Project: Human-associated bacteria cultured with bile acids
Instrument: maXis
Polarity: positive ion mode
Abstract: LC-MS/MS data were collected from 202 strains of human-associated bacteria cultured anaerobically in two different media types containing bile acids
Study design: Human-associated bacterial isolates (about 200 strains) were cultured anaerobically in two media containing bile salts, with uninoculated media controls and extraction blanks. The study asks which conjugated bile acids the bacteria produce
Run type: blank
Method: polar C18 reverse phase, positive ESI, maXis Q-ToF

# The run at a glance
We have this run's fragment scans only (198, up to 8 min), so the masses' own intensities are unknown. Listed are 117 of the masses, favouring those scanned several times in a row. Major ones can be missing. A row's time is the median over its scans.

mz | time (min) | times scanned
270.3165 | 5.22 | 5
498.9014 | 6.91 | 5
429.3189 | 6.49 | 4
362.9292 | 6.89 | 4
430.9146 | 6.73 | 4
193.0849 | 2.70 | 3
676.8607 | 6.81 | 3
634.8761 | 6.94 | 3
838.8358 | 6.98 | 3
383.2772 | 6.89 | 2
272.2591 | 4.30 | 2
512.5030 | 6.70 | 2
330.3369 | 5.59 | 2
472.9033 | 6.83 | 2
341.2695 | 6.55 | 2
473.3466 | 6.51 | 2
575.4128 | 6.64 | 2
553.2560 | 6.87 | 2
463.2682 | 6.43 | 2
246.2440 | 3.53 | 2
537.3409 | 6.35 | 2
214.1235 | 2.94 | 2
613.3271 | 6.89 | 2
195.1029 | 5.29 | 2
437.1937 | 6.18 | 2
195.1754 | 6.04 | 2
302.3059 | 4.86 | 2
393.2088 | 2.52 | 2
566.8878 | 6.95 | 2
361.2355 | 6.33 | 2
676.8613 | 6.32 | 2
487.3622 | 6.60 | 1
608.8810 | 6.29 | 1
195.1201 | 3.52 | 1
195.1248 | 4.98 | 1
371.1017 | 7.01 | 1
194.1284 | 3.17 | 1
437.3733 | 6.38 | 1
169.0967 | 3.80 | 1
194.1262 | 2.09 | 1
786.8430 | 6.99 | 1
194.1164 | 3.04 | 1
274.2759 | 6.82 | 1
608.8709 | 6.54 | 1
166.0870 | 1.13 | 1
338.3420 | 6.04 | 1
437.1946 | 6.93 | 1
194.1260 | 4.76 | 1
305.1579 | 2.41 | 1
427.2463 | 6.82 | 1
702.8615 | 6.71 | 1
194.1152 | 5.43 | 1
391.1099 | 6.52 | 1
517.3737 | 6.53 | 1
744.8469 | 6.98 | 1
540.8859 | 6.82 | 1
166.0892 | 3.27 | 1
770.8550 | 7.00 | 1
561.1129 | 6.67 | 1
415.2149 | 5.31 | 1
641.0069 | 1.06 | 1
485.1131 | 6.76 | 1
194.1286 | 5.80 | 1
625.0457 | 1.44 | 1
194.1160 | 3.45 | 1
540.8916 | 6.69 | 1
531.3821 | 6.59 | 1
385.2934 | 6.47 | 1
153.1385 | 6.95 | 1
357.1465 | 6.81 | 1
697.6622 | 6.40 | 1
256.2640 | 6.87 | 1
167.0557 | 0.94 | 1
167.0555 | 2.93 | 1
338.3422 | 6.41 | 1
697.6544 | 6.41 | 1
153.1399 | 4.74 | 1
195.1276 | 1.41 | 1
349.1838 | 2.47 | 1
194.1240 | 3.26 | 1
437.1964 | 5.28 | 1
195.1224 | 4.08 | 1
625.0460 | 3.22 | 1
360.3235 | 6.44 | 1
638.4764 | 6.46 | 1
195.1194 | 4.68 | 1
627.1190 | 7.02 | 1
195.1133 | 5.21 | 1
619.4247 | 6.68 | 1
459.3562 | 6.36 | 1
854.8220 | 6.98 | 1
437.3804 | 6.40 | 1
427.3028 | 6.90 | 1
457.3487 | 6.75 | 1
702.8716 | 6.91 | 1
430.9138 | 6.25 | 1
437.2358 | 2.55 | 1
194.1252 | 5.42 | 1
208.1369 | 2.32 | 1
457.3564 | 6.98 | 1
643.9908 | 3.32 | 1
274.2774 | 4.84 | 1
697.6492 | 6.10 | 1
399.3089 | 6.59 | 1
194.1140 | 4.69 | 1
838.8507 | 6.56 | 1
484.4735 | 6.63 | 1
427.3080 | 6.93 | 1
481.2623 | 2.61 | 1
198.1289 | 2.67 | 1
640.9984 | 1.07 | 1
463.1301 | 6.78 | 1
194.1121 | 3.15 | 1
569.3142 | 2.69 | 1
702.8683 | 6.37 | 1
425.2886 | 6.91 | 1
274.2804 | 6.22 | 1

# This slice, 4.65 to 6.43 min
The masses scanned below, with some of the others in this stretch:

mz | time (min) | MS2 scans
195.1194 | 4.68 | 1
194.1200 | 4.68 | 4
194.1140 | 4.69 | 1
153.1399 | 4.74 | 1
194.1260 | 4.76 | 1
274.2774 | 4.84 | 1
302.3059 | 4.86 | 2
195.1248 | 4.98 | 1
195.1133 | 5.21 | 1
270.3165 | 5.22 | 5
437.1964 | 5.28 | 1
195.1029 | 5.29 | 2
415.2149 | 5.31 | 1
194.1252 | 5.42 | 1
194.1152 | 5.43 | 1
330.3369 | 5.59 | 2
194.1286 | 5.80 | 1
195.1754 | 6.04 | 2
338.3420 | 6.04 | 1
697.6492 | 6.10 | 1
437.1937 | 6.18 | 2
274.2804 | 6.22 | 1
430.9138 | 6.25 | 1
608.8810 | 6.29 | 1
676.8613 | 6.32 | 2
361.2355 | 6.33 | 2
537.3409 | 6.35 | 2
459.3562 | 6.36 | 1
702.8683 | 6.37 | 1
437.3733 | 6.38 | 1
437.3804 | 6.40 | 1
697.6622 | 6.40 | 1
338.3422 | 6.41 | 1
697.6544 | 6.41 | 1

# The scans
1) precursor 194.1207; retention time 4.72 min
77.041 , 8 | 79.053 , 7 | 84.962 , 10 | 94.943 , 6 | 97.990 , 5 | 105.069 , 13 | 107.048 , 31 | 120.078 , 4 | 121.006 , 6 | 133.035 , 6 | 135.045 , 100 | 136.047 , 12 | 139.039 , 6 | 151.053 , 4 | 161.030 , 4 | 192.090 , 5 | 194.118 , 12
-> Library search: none. No formula scored well.

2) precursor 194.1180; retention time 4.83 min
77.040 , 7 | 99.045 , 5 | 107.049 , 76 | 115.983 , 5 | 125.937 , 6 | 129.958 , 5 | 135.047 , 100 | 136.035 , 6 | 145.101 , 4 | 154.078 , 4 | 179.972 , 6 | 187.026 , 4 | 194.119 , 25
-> Ion formula C11H16NO2+; adduct and structure open. This scan alone may not settle the call.

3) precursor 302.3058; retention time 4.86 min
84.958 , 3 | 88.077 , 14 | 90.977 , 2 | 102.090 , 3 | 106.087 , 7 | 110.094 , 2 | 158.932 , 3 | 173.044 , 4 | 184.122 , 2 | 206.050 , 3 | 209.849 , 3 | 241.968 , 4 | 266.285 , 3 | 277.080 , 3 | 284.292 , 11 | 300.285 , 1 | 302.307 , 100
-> Ion formula C18H40NO2+; adduct and structure open.

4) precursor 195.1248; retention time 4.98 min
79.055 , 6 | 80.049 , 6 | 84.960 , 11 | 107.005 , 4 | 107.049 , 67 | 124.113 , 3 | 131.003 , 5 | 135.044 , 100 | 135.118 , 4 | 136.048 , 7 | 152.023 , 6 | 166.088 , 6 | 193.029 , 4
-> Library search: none. No formula scored well. Small ions: 80.049 C5H6N+.

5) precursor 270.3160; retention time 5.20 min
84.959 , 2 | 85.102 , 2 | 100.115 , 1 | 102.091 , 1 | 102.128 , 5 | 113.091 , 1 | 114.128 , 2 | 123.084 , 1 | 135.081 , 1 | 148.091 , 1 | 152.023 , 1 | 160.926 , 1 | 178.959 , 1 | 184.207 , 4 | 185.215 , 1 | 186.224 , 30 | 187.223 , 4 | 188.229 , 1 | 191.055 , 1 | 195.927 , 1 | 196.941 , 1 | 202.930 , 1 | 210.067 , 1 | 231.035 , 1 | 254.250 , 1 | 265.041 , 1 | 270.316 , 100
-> Ion formula C18H40N+; adduct and structure open. This scan alone may not settle the call.

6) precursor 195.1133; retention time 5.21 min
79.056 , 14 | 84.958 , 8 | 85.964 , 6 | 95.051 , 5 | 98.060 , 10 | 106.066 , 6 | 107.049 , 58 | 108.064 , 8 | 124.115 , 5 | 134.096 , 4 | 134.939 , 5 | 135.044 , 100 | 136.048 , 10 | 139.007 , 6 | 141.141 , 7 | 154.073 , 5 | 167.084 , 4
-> Ion formula C10H15N2O2+; adduct and structure open. This scan alone may not settle the call.
Peak assignments: 98.060 C5H8NO+ (C5H7NO lost); 107.049 C7H7O+ (C3H8N2O lost); 135.044 C8H7O2+ (C2H8N2 lost)
Chance of each structure for C10H14N2O2 [M+H]+: 2-aminoethyl 4-(aminomethyl)benzoate, NCCOC(=O)c1ccc(CN)cc1 0.05; N-(2-aminoethyl)-2-(4-hydroxyphenyl)acetamide, NCCNC(=O)Cc1ccc(O)cc1 0.03; 4-[(2-aminoethylamino)methyl]benzoic acid, NCCNCc1ccc(C(=O)O)cc1 0.03; other 0.89

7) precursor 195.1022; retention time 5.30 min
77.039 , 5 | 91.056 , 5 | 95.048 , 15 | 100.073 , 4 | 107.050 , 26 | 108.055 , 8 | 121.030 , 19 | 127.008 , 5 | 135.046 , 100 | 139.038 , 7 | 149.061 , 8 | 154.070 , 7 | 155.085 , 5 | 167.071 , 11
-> Best ion formula, uncertain: C11H15O3+. This scan alone may not settle the call. Much of the strong signal is not assigned to this ion.

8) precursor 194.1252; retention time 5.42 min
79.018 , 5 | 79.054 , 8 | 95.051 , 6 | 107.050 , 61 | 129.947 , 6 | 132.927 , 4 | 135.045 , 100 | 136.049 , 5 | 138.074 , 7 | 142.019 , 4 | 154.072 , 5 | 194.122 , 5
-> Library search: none. No formula scored well.

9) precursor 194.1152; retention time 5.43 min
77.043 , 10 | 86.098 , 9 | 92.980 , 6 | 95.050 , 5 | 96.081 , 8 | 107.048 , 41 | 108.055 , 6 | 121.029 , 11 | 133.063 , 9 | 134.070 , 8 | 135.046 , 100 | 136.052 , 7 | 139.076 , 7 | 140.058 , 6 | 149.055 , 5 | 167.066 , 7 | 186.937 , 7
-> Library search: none. No formula scored well. Small ions: 96.081 C6H10N+.

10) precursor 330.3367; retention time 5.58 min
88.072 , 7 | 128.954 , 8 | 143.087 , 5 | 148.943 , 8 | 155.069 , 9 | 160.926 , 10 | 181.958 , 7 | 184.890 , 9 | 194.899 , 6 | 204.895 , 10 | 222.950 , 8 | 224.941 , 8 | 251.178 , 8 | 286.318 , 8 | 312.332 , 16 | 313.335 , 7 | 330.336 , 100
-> Best ion formula, uncertain: C20H44NO2+.

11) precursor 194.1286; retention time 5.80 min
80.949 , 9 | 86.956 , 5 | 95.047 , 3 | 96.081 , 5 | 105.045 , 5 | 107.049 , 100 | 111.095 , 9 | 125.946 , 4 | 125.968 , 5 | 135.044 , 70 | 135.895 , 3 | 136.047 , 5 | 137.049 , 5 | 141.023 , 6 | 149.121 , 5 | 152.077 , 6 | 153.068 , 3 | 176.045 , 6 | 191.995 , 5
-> Best ion formula, uncertain: C10H16N3O+.
Peak assignments: 96.081 C6H10N+ (C4H6N2O lost); 105.045 C6H5N2+ (C4H11NO lost); 107.049 C7H7O+ (C3H9N3 lost)

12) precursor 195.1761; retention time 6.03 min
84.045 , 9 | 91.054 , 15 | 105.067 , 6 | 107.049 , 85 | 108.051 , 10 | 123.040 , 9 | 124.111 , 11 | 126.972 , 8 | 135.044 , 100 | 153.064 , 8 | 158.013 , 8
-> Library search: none. No formula scored well.

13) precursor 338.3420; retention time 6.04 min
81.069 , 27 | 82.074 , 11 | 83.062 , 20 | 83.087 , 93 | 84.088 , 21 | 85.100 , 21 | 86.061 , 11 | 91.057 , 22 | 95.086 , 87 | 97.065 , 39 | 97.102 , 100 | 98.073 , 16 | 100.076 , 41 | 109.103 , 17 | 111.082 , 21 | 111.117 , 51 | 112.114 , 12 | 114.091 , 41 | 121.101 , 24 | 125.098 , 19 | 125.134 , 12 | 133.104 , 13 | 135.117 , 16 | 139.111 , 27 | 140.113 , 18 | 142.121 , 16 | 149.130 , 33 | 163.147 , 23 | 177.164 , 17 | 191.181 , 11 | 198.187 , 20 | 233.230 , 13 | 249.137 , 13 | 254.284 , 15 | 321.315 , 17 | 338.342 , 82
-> Ion formula C22H44NO+; adduct and structure open.

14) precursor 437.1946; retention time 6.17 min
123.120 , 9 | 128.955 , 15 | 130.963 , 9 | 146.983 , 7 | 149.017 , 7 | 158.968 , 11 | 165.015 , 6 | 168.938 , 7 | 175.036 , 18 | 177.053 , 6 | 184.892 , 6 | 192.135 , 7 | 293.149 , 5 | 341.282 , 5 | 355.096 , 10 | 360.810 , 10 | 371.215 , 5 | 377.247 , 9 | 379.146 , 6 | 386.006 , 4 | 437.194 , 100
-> Best ion formula, uncertain: C24H30NaO6+. This scan alone may not settle the call.

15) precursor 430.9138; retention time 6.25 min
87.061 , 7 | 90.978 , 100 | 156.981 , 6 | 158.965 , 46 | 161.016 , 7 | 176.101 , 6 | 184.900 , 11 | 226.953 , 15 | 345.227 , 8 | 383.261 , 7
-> Reads as salt cluster ion.

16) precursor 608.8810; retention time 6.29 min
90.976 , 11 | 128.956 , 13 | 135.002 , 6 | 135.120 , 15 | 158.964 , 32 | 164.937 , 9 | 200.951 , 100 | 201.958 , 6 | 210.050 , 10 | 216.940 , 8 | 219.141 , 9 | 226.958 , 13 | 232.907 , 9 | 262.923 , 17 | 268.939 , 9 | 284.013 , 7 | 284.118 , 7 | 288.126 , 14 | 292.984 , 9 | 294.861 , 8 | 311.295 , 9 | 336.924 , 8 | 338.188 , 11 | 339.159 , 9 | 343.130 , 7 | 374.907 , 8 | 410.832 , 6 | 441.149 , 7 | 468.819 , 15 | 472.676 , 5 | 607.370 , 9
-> Reads as inorganic or metal-containing ion.

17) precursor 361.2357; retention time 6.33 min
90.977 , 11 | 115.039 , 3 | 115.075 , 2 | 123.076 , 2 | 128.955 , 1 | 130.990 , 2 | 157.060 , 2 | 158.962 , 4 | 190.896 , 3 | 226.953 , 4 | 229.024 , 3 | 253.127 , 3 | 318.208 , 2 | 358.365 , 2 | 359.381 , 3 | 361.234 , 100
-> Best ion formula, uncertain: C20H34NaO4+. This scan alone may not settle the call.

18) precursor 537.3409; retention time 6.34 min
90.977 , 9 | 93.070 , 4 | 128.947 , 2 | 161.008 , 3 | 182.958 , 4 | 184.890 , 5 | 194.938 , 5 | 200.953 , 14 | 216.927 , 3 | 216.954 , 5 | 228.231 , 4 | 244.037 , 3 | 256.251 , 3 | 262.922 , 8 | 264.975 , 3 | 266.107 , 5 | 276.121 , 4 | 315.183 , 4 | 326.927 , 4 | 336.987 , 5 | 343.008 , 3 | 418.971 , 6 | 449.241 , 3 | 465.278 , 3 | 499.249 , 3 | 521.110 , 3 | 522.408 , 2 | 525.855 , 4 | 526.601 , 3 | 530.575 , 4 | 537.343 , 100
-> Best ion formula, uncertain: C28H50NaO8+. This scan alone may not settle the call.

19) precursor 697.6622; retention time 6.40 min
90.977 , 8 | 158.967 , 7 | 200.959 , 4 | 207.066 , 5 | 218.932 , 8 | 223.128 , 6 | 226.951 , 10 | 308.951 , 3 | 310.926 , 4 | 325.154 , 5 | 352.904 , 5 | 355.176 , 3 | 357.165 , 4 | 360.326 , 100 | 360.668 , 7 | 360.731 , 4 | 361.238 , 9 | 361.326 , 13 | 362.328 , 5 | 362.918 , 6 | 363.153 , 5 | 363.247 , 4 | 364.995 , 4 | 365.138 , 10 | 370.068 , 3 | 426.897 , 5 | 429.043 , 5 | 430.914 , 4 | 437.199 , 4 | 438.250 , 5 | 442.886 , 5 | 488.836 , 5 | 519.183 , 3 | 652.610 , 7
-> Best ion formula, uncertain: C44H86N2NaO2+. This scan alone may not settle the call.

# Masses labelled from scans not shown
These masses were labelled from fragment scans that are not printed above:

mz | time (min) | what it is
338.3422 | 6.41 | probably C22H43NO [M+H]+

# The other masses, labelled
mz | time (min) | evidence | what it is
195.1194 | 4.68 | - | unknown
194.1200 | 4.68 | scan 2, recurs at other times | probably C11H16NO2+ (perhaps background, or a peak's tail)
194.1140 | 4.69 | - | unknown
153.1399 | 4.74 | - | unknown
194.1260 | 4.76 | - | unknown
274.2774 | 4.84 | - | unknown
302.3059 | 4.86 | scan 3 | probably C18H40NO2+
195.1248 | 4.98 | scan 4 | unknown
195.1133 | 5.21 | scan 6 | probably C10H15N2O2+
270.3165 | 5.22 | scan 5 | probably C18H40N+
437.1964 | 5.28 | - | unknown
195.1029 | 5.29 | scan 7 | tentatively C11H15O3+ (the spectrum may be mixed)
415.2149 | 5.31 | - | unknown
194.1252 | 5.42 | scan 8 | unknown
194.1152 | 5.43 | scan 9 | unknown
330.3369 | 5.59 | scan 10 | tentatively C20H44NO2+
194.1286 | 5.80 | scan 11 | tentatively C10H16N3O+
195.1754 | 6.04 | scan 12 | unknown
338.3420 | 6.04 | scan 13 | probably C22H44NO+
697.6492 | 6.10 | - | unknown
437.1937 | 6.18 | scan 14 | tentatively C24H30NaO6+
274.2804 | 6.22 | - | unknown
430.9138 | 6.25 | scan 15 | probably a salt cluster ion
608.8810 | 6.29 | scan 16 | probably an inorganic or metal-containing ion
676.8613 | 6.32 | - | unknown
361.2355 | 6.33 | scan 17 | tentatively C20H34NaO4+
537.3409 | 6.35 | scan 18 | tentatively C28H50NaO8+
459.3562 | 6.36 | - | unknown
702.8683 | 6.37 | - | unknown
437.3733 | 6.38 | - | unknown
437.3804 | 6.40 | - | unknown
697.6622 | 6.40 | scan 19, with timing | probably [2M+Na]+ of the molecule that gives 338.3422 (C22H43NO)
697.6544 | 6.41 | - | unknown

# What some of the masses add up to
- At 6.41 min, 2 masses probably come from one molecule, C22H43NO: 338.3422 [M+H]+ and 697.6622 [2M+Na]+.